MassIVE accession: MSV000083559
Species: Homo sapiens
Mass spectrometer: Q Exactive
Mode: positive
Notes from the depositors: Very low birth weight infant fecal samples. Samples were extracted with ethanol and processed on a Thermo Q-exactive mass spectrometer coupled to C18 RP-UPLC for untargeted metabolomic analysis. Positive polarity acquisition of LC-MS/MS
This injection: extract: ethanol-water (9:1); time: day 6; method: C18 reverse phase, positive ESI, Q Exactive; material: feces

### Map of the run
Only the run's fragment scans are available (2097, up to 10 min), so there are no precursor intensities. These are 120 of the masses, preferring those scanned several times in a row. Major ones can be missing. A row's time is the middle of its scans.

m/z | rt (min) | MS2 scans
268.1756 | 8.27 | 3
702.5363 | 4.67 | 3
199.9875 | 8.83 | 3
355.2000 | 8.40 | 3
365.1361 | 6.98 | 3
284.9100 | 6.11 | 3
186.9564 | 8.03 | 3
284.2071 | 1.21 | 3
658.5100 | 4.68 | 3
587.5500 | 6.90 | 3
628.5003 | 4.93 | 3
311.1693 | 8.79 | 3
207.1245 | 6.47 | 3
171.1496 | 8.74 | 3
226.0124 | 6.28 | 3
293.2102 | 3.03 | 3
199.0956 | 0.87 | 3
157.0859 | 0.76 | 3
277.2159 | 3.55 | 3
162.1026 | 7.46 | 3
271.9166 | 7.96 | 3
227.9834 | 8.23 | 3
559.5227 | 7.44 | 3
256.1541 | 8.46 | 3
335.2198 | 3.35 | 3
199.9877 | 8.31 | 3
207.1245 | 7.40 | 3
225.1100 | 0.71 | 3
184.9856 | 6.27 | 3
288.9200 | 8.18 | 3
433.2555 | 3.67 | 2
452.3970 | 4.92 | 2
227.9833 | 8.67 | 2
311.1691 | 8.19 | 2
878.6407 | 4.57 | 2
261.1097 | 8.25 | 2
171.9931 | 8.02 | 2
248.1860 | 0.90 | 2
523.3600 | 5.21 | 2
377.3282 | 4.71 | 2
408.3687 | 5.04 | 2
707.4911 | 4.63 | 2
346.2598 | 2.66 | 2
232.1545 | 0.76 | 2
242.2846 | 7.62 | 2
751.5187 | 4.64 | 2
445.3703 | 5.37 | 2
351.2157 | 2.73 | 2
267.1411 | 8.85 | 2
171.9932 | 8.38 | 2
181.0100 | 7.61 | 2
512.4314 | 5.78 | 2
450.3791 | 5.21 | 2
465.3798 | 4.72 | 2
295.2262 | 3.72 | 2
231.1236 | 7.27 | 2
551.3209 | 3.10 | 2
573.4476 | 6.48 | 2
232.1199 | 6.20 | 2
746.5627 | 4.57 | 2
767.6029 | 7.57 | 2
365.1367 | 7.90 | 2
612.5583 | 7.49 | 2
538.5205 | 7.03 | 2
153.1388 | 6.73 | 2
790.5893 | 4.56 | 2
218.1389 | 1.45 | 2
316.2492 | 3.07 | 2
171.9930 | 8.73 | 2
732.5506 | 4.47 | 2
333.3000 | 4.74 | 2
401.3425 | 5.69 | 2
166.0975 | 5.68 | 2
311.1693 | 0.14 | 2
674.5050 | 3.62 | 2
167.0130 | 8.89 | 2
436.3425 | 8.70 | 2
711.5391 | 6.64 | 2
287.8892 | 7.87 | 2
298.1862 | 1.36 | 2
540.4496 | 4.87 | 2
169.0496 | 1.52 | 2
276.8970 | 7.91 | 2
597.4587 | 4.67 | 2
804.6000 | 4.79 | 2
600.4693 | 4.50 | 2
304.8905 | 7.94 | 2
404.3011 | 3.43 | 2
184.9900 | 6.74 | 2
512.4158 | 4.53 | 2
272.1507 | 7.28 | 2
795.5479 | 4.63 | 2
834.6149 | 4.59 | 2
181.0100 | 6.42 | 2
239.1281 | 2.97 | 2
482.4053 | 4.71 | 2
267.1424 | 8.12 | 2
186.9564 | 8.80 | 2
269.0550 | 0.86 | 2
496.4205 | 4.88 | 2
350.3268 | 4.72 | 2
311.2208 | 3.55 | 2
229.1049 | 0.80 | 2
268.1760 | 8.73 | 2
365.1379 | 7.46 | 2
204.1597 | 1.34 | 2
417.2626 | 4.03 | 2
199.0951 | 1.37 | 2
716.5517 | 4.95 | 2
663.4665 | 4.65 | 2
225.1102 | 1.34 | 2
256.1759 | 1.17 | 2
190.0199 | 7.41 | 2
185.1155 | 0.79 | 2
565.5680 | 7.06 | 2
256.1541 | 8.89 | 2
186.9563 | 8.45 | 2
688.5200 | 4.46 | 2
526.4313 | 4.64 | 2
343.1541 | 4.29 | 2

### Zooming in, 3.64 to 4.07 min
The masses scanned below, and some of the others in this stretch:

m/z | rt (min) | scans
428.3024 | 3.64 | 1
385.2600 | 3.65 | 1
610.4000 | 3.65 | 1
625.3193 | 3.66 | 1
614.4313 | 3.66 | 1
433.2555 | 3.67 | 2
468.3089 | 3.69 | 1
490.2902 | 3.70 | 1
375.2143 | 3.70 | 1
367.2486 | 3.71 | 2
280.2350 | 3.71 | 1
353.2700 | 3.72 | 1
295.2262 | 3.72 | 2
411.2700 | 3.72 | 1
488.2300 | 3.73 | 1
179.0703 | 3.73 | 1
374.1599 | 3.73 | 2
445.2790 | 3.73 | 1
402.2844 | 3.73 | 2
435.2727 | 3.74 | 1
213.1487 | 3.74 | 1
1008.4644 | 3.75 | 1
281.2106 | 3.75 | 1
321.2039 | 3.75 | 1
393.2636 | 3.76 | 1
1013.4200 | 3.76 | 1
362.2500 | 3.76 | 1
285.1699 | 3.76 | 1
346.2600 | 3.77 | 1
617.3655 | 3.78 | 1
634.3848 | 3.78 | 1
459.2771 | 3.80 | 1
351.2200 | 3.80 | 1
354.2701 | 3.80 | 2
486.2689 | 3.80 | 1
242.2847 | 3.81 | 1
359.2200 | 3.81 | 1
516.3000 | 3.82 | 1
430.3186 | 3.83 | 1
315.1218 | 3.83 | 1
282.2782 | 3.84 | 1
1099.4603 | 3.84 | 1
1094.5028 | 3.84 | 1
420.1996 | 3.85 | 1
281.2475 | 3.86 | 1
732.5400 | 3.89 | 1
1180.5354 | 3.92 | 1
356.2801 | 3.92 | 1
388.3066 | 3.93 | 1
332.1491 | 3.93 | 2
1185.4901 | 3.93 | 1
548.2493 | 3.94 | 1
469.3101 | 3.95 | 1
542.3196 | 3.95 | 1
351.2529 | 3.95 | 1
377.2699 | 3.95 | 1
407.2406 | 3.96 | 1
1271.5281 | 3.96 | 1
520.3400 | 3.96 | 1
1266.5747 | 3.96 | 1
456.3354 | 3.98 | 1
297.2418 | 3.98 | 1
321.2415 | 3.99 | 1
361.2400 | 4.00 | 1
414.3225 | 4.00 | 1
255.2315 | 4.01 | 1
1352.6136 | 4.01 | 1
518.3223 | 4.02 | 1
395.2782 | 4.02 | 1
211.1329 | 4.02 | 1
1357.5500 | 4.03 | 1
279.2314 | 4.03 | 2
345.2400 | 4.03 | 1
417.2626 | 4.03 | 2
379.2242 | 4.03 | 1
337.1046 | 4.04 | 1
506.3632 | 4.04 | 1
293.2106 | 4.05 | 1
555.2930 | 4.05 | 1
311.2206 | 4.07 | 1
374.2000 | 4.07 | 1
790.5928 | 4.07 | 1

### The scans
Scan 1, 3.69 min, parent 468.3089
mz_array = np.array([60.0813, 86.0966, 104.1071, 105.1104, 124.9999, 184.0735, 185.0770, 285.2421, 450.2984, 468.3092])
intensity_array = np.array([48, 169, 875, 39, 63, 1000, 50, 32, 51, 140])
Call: lysophosphatidylcholine; LPC 14:0; C22H46NO7P; [M+H]+. Branching and the place of the chain on the backbone are not determined.
Fragment ions: 60.0813 C3H10N+ | 86.0966 C5H12N+ | 104.1071 C5H14NO+ | 124.9999 C2H6O4P+ | 184.0735 C5H15NO4P+ | 450.2984 C22H45NO6P+ (H2O lost) | 468.3092 precursor

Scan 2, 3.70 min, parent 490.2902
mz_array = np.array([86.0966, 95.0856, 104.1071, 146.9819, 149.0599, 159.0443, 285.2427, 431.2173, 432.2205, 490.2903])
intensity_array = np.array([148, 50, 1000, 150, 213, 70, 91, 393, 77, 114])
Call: Comes out with scan 1, and the two masses fit one molecule, C22H46NO7P, as [M+H]+ there and [M+Na]+ here. Tentative: LPC 14:0 (C22H46NO7P, [M+Na]+).
Fragment ions: 86.0966 C5H12N+ | 95.0856 C7H11+ | 104.1071 C5H14NO+ | 146.9819 C2H5NaO4P+ | 285.2427 C17H33O3+ | 431.2173 C19H37NaO7P+ (C3H9N lost) | 490.2903 precursor

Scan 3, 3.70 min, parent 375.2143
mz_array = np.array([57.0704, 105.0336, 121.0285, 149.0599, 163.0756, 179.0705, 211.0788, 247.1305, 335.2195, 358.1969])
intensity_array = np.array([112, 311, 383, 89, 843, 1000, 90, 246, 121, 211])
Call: Small ions: 57.0704 C4H9+. Tentative formulas, best first: C20H32NaO5+ 0.09.

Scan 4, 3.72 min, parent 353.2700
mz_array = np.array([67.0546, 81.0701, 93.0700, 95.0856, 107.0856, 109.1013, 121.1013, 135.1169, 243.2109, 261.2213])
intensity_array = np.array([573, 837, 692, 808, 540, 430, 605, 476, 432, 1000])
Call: A weak lead: MG 18:3, C21H36O4, [M+H]+. Estimated probability 0.56.
Fragment ions: 67.0546 C5H7+ | 81.0701 C6H9+ | 93.0700 C7H9+ | 95.0856 C7H11+ | 107.0856 C8H11+ | 109.1013 C8H13+ | 121.1013 C9H13+ | 135.1169 C10H15+ | 243.2109 C18H27+ | 261.2213 C18H29O+ (C3H8O3 lost)

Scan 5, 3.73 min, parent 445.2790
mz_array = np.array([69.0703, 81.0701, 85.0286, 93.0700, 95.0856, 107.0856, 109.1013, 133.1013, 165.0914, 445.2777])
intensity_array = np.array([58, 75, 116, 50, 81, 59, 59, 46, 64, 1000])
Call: Level 3: related to the [M+H]+ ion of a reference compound, CC(O)C=CC1C(C)C(OC2OC(CO)C(O)C(O)C2O)C(O)CC1(C)C, with +C4H6 (+54.0470 Da). 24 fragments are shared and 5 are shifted. Likely C23H40O8, observed as [M+H]+. Treat the relationship as a lead only.
Fragment ions: 69.0703 C5H9+ | 81.0701 C6H9+ | 85.0286 C4H5O2+ | 93.0700 C7H9+ | 95.0856 C7H11+ | 107.0856 C8H11+ | 109.1013 C8H13+ | 445.2777 precursor

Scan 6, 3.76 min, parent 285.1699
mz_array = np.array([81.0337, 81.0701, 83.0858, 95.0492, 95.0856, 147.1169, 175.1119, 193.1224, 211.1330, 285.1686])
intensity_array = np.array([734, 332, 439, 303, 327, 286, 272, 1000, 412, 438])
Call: Likely formula C15H24O5 ([M+H]+, ion C15H25O5+). Estimated probability 0.71.
Candidates for C15H24O5 [M+H]+, with the chance of each: O=C(CCCCCCCc1ccco1)OCC(O)CO (in silico): 11% | CCC=CCC1C(=O)CCC1CC(=O)OCC(O)CO: 10% | not listed: 79%
Fragment ions: 81.0337 C5H5O+ | 81.0701 C6H9+ | 83.0858 C6H11+ | 95.0492 C6H7O+ (C9H18O4 lost) | 95.0856 C7H11+ (C8H14O5 lost) | 147.1169 C11H15+ (C4H10O5 lost) | 175.1119 C12H15O+ | 193.1224 C12H17O2+ (C3H8O3 lost) | 211.1330 C12H19O3+ (C3H6O2 lost) | 285.1686 precursor

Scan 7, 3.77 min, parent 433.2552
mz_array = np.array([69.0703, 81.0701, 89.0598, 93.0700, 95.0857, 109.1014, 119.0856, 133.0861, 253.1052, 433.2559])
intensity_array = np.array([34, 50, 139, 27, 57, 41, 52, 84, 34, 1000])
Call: Best ion formula, uncertain: C23H38NaO6+. This ion alone may not settle the call. Estimated probability 0.83.
Fragment ions: 69.0703 C5H9+ | 81.0701 C6H9+ | 93.0700 C7H9+ | 95.0857 C7H11+ | 109.1014 C8H13+ | 119.0856 C9H11+ | 253.1052 C11H18NaO5+ (C12H20O lost) | 433.2559 precursor

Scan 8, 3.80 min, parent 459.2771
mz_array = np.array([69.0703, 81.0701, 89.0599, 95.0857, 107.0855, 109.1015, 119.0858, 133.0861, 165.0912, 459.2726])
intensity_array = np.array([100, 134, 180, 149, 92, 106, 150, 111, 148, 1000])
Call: Small ions: 119.0858 C9H11+, 109.1015 C8H13+, 107.0855 C8H11+, 95.0857 C7H11+, 89.0599 C4H9O2+, 81.0701 C6H9+, 69.0703 C5H9+. Tentative formulas, best first: C24H43O6S+ 0.26.

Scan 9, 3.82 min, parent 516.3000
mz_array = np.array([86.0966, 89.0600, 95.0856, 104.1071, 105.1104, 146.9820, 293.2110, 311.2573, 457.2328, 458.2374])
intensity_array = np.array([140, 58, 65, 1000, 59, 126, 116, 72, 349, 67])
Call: Small ions: 104.1071 C5H14NO+, 95.0856 C7H11+, 89.0600 C4H9O2+, 86.0966 C5H12N+.

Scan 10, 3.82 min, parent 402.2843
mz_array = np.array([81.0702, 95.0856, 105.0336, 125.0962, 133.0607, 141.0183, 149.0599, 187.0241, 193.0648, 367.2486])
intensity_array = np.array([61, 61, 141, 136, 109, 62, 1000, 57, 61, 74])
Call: Likely formula C21H36O6 ([M+NH4]+, ion C21H40NO6+). Estimated probability 0.80.
Fragment ions: 81.0702 C6H9+ | 95.0856 C7H11+ | 105.0336 C7H5O+ | 125.0962 C8H13O+ | 141.0183 C6H5O4+ | 149.0599 C9H9O2+ | 187.0241 C7H7O6+ | 367.2486 C21H35O5+ (H2O + NH3 lost)

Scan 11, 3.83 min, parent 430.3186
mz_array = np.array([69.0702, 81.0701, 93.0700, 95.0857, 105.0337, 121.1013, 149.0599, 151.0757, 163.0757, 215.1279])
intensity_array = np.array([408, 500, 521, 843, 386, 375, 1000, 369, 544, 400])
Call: Best ion formula, uncertain: C23H44NO6+. This scan alone may not settle the call. Estimated probability 0.65.
Fragment ions: 69.0702 C5H9+ | 81.0701 C6H9+ | 93.0700 C7H9+ | 95.0857 C7H11+ | 105.0337 C7H5O+ | 121.1013 C9H13+ | 149.0599 C9H9O2+ | 151.0757 C9H11O2+ | 163.0757 C10H11O2+ | 215.1279 C11H19O4+

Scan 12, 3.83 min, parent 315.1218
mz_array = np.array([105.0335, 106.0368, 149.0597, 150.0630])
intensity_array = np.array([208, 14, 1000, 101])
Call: [M+H]+ of C18H18O5, probably Diethylene glycol dibenzoate, O=C(OCCOCCOC(=O)c1ccccc1)c1ccccc1. Estimated probability 0.84.
Candidates for C18H18O5 [M+H]+, with the chance of each: Diethylene glycol dibenzoate, O=C(OCCOCCOC(=O)c1ccccc1)c1ccccc1: 84% | not listed: 16%
Fragment ions: 105.0335 C7H5O+ benzoyl | 149.0597 C9H9O2+ (C9H10O3 lost)

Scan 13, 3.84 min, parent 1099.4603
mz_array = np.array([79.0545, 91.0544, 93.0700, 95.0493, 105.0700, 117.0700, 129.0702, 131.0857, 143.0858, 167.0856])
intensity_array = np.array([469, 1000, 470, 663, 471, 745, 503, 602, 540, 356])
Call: Small ions: 143.0858 C11H11+, 131.0857 C10H11+, 129.0702 C10H9+, 117.0700 C9H9+, 105.0700 C8H9+, 93.0700 C7H9+, 91.0544 C7H7+, 79.0545 C6H7+.

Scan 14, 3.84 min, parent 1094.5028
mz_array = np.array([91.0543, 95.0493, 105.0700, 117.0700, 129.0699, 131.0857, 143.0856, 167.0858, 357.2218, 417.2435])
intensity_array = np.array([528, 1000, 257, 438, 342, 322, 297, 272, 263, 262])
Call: Small ions: 143.0856 C11H11+, 131.0857 C10H11+, 129.0699 C10H9+, 117.0700 C9H9+, 105.0700 C8H9+, 91.0543 C7H7+.

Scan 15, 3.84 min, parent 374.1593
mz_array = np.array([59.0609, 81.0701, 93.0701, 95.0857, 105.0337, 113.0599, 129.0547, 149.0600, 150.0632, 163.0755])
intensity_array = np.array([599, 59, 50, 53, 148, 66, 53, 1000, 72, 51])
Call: Likely formula C20H20O6 ([M+NH4]+, ion C20H24NO6+). Estimated probability 0.87.
Fragment ions: 81.0701 C6H9+ | 93.0701 C7H9+ | 95.0857 C7H11+ | 105.0337 C7H5O+ | 113.0599 C6H9O2+ | 129.0547 C6H9O3+ | 149.0600 C9H9O2+ | 163.0755 C10H11O2+

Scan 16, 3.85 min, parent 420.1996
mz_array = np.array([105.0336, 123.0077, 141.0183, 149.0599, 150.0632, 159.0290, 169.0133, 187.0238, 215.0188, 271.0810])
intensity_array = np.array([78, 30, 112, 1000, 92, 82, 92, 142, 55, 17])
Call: [M+NH4]+ of C22H26O7, probably 2-[2-[2-(2-benzoyloxyethoxy)ethoxy]ethoxy]ethyl benzoate, O=C(OCCOCCOCCOCCOC(=O)c1ccccc1)c1ccccc1. Estimated probability 0.74. Class: Benzene and substituted derivatives.
Candidates for C22H26O7 [M+NH4]+, with the chance of each: 2-[2-[2-(2-benzoyloxyethoxy)ethoxy]ethoxy]ethyl benzoate, O=C(OCCOCCOCCOCCOC(=O)c1ccccc1)c1ccccc1: 74% | not listed: 26%
Fragment ions: 105.0336 C7H5O+ benzoyl | 141.0183 C6H5O4+ | 149.0599 C9H9O2+ | 159.0290 C6H7O5+ | 169.0133 C7H5O5+ | 187.0238 C7H7O6+ | 215.0188 C8H7O7+

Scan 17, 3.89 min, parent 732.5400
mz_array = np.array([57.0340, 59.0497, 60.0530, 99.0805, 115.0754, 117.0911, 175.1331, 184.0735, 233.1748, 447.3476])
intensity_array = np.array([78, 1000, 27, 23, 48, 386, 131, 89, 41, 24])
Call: Small ions: 59.0497 C3H7O+, 57.0340 C3H5O+. Tentative formulas, best first: C43H74NO8+ 0.49.

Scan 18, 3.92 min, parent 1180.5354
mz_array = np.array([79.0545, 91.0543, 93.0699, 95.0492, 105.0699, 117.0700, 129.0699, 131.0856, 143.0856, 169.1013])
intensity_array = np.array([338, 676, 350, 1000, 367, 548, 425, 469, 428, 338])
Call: Small ions: 169.1013 C13H13+, 143.0856 C11H11+, 131.0856 C10H11+, 129.0699 C10H9+, 117.0700 C9H9+, 105.0699 C8H9+, 93.0699 C7H9+, 91.0543 C7H7+, 79.0545 C6H7+.

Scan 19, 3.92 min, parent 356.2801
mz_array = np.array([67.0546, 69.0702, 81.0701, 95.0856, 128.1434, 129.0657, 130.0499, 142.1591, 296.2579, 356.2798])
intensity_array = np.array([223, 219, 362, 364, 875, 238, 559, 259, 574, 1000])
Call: Best ion formula, uncertain: C20H38NO4+. Estimated probability 0.80.
Fragment ions: 67.0546 C5H7+ | 69.0702 C5H9+ | 81.0701 C6H9+ | 95.0856 C7H11+ | 128.1434 C8H18N+ | 130.0499 C5H8NO3+ | 142.1591 C9H20N+ | 296.2579 C18H34NO2+ (C2H4O2 lost) | 356.2798 precursor

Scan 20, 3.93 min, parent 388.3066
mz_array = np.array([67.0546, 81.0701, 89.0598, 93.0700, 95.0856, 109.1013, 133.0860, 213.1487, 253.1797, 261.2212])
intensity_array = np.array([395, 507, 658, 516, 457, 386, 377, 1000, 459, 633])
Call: A weak lead: MG 18:2;O, C21H38O5, [M+NH4]+. This scan alone may not settle the call. Estimated probability 0.50.
Fragment ions: 67.0546 C5H7+ | 81.0701 C6H9+ | 93.0700 C7H9+ | 95.0856 C7H11+ | 109.1013 C8H13+ | 213.1487 C12H21O3+ (C9H21NO2 lost) | 261.2212 C18H29O+

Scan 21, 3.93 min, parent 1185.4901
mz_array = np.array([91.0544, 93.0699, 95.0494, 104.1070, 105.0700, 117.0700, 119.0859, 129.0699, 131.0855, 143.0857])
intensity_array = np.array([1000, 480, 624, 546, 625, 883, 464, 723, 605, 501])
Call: Small ions: 143.0857 C11H11+, 131.0855 C10H11+, 129.0699 C10H9+, 119.0859 C9H11+, 117.0700 C9H9+, 105.0700 C8H9+, 104.1070 C5H14NO+, 93.0699 C7H9+, 91.0544 C7H7+.

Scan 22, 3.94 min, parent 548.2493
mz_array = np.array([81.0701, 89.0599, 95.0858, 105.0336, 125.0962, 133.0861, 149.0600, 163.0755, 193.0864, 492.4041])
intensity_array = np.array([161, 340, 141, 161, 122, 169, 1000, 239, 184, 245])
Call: Small ions: 95.0858 C7H11+, 89.0599 C4H9O2+, 81.0701 C6H9+. Tentative formulas, best first: C28H38NO10+ 0.22.

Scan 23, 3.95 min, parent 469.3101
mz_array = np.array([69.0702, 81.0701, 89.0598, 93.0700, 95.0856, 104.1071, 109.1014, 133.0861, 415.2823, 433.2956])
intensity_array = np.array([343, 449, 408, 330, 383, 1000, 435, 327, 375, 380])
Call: Small ions: 109.1014 C8H13+, 104.1071 C5H14NO+, 95.0856 C7H11+, 93.0700 C7H9+, 89.0598 C4H9O2+, 81.0701 C6H9+, 69.0702 C5H9+.

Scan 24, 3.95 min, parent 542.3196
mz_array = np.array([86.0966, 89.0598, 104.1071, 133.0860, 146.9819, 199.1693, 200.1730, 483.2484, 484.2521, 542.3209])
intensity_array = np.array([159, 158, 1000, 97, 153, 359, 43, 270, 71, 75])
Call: Likely formula C26H50NO7P ([M+Na]+, ion C26H50NNaO7P+). Estimated probability 0.90. Class: Glycerophospholipids.
Fragment ions: 86.0966 C5H12N+ | 104.1071 C5H14NO+ | 146.9819 C2H5NaO4P+ | 199.1693 C12H23O2+ | 483.2484 C23H41NaO7P+ (C3H9N lost) | 542.3209 precursor

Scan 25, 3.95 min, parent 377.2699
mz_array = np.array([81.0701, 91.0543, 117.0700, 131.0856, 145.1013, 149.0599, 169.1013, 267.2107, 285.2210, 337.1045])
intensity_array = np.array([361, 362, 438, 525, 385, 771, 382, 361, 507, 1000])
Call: Small ions: 169.1013 C13H13+, 145.1013 C11H13+, 131.0856 C10H11+, 117.0700 C9H9+, 91.0543 C7H7+, 81.0701 C6H9+.

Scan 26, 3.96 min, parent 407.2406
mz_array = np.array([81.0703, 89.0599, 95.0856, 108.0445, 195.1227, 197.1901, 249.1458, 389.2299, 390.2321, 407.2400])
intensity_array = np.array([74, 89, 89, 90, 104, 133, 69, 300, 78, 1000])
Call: Best ion formula, uncertain: C21H36NaO6+. Estimated probability 0.55.
Fragment ions: 81.0703 C6H9+ | 95.0856 C7H11+ | 195.1227 C8H19O5+ | 197.1901 C13H25O+ | 249.1458 C13H22NaO3+ (C8H14O3 lost) | 389.2299 C21H34NaO5+ (H2O lost) | 407.2400 precursor

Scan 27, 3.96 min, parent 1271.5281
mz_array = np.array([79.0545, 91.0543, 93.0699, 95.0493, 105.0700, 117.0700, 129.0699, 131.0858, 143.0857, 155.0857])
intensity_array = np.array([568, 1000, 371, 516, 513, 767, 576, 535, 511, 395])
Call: Small ions: 155.0857 C12H11+, 143.0857 C11H11+, 131.0858 C10H11+, 129.0699 C10H9+, 117.0700 C9H9+, 105.0700 C8H9+, 93.0699 C7H9+, 91.0543 C7H7+, 79.0545 C6H7+.

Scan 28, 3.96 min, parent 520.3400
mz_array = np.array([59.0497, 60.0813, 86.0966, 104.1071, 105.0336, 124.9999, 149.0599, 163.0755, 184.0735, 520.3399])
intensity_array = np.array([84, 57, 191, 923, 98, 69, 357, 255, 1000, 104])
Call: Comes out with scan 24, and the two masses fit one molecule, C26H50NO7P, as [M+Na]+ there and [M+H]+ here. Level 3: LPC 18:2 | C26H50NO7P | [M+H]+. Double-bond position and branching are not determined.
Fragment ions: 59.0497 C3H7O+ | 60.0813 C3H10N+ | 86.0966 C5H12N+ | 104.1071 C5H14NO+ | 105.0336 C7H5O+ | 124.9999 C2H6O4P+ | 149.0599 C9H9O2+ | 163.0755 C10H11O2+ | 184.0735 C5H15NO4P+ | 520.3399 precursor

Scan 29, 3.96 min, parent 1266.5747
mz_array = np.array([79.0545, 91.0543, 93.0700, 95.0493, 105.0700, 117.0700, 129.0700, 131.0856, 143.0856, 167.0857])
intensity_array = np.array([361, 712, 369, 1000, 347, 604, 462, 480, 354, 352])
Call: Small ions: 143.0856 C11H11+, 131.0856 C10H11+, 129.0700 C10H9+, 117.0700 C9H9+, 105.0700 C8H9+, 93.0700 C7H9+, 91.0543 C7H7+, 79.0545 C6H7+.

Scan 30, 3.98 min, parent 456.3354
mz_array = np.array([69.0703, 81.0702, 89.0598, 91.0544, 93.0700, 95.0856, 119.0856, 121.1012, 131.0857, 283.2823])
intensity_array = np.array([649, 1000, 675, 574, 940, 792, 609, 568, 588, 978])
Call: Small ions: 131.0857 C10H11+, 121.1012 C9H13+, 119.0856 C9H11+, 95.0856 C7H11+, 93.0700 C7H9+, 91.0544 C7H7+, 89.0598 C4H9O2+, 81.0702 C6H9+, 69.0703 C5H9+.

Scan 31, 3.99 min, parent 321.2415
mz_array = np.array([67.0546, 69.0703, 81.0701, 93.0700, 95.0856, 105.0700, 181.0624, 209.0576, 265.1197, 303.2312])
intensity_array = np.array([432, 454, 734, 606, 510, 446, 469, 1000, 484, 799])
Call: Best ion formula, uncertain: C18H34NaO3+. This ion alone may not settle the call. Estimated probability 0.86.
Fragment ions: 67.0546 C5H7+ | 69.0703 C5H9+ | 81.0701 C6H9+ | 93.0700 C7H9+ | 95.0856 C7H11+ | 105.0700 C8H9+ | 303.2312 C18H32NaO2+ (H2O lost)

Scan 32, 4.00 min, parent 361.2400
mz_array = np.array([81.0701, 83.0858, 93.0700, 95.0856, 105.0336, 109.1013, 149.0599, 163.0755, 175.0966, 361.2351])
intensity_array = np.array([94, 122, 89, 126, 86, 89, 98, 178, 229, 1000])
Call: Small ions: 109.1013 C8H13+, 95.0856 C7H11+, 93.0700 C7H9+, 83.0858 C6H11+, 81.0701 C6H9+. Tentative formulas, best first: C19H37O4S+ 0.24.

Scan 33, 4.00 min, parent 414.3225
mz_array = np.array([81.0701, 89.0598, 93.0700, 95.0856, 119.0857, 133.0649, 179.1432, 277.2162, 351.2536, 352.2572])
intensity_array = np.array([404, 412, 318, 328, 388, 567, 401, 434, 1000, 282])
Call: Best ion formula, uncertain: C23H44NO5+. This scan alone may not settle the call. Estimated probability 0.86.
Fragment ions: 81.0701 C6H9+ | 93.0700 C7H9+ | 95.0856 C7H11+ | 119.0857 C9H11+ | 133.0649 C9H9O+ | 179.1432 C12H19O+ | 351.2536 C21H35O4+

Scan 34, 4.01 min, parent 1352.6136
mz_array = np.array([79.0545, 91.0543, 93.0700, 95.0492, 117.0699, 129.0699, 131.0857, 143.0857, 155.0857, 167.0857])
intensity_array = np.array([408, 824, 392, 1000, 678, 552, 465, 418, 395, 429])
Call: Small ions: 155.0857 C12H11+, 143.0857 C11H11+, 131.0857 C10H11+, 129.0699 C10H9+, 117.0699 C9H9+, 93.0700 C7H9+, 91.0543 C7H7+, 79.0545 C6H7+.

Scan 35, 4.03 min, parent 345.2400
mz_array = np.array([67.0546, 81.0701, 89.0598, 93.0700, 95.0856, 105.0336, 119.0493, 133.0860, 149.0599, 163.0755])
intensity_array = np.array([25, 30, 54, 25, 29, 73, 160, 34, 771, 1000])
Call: Tentative formulas, best first: C20H34NaO3+ 0.54; C17H33N2O5+ 0.29. If right, neutral C20H34O3, [M+Na]+. Assuming C20H34NaO3+: fragments: 163.0755 C10H11O2+, 149.0599 C9H9O2+, 119.0493 C8H7O+, 105.0336 C7H5O+. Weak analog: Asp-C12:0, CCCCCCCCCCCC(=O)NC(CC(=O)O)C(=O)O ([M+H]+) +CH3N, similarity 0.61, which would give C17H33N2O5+.

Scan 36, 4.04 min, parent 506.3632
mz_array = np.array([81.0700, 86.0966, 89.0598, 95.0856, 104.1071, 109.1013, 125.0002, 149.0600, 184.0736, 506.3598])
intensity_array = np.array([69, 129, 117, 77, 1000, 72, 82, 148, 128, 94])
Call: Probably LPC O-18:2, C26H52NO6P, as [M+H]+. Estimated probability 0.73.
Fragment ions: 81.0700 C6H9+ | 86.0966 C5H12N+ | 95.0856 C7H11+ | 104.1071 C5H14NO+ | 109.1013 C8H13+ | 125.0002 C2H6O4P+ | 149.0600 C9H9O2+ | 184.0736 C5H15NO4P+ | 506.3598 precursor

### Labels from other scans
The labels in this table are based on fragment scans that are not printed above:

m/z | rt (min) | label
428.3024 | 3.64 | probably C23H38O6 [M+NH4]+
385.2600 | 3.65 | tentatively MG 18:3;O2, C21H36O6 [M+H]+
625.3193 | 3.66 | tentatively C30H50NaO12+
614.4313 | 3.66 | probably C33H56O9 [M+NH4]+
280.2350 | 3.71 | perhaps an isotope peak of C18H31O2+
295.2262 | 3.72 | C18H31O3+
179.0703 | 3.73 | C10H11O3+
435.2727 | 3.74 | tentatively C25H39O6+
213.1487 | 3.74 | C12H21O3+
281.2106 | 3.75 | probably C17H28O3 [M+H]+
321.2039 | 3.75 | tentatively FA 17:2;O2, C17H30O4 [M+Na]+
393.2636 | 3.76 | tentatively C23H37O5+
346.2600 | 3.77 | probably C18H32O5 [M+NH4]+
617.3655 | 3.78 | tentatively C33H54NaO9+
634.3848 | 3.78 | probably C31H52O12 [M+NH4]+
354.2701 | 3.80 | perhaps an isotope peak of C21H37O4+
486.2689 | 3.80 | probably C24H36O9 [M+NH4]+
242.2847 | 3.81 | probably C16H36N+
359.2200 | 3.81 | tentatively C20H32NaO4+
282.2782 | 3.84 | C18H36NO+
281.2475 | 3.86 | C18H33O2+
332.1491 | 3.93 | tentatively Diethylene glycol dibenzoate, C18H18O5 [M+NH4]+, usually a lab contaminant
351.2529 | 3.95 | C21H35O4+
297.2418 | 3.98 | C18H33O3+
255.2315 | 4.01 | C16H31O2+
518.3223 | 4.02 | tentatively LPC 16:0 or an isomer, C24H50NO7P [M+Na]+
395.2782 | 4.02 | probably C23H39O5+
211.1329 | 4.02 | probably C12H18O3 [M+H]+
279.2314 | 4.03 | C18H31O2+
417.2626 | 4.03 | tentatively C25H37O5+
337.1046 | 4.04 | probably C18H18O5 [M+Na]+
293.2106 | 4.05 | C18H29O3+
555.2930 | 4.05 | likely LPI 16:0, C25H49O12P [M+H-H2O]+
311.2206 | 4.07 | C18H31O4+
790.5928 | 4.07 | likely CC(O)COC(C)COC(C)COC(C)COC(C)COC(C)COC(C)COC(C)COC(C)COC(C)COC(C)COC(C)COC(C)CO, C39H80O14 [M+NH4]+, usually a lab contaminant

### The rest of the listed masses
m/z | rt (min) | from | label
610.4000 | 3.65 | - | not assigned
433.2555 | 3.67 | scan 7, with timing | probably [M+Na]+ of the molecule that gives 428.3024 (C23H38O6)
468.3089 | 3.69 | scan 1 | LPC 14:0, C22H46NO7P [M+H]+
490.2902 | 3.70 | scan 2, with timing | probably [M+Na]+ of the molecule that gives 468.3089 (LPC 14:0)
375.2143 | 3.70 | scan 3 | not assigned
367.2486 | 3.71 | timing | probably [M+H-H2O]+ of the molecule that gives 385.2600 (tentatively MG 18:3;O2)
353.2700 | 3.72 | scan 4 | tentatively MG 18:3, C21H36O4 [M+H]+
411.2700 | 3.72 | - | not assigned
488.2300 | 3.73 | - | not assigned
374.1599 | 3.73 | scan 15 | probably C20H20O6 [M+NH4]+
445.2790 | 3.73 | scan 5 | probably C23H40O8 [M+H]+
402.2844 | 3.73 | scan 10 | probably C21H36O6 [M+NH4]+
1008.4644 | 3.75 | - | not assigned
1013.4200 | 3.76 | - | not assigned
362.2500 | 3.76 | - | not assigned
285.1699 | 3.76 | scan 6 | probably C15H24O5 [M+H]+
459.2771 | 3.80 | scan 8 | not assigned
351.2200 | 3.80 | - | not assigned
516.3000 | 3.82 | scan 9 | not assigned
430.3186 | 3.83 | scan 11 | tentatively C23H44NO6+
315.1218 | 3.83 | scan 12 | likely Diethylene glycol dibenzoate, C18H18O5 [M+H]+, usually a lab contaminant
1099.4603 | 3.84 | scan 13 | not assigned
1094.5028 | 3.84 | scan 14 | not assigned
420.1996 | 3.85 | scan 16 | likely 2-[2-[2-(2-benzoyloxyethoxy)ethoxy]ethoxy]ethyl benzoate, C22H26O7 [M+NH4]+, usually a lab contaminant
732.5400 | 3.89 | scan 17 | not assigned
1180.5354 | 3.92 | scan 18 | not assigned
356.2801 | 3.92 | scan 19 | tentatively C20H38NO4+
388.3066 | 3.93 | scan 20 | tentatively MG 18:2;O, C21H38O5 [M+NH4]+
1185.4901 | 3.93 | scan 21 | not assigned
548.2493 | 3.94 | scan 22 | not assigned
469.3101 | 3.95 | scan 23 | not assigned
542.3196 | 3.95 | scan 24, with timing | probably [M+Na]+ of the molecule that gives 520.3400 (LPC 18:2)
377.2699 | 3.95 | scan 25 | not assigned
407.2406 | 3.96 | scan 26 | tentatively C21H36NaO6+
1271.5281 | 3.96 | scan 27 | not assigned
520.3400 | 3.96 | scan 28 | LPC 18:2, C26H50NO7P [M+H]+
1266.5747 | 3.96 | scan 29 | not assigned
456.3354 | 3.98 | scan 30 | not assigned
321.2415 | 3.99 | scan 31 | tentatively C18H34NaO3+
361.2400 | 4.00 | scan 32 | not assigned
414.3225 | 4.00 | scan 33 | tentatively C23H44NO5+
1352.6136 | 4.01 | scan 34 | not assigned
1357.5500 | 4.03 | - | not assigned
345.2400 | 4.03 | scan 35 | not assigned
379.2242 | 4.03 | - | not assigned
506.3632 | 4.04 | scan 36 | likely LPC O-18:2, C26H52NO6P [M+H]+
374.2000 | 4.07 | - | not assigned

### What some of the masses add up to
- At 3.64 min, 2 masses probably come from one molecule, C23H38O6: 428.3024 [M+NH4]+ and 433.2555 [M+Na]+.
- At 3.65 min, 2 masses probably come from one molecule, tentatively MG 18:3;O2 (C21H36O6): 385.2600 [M+H]+ and 367.2486 [M+H-H2O]+.
- At 3.69 min, 2 masses probably come from one molecule, LPC 14:0 (C22H46NO7P): 468.3089 [M+H]+ and 490.2902 [M+Na]+.
- At 3.96 min, 2 masses probably come from one molecule, LPC 18:2 (C26H50NO7P): 520.3400 [M+H]+ and 542.3196 [M+Na]+.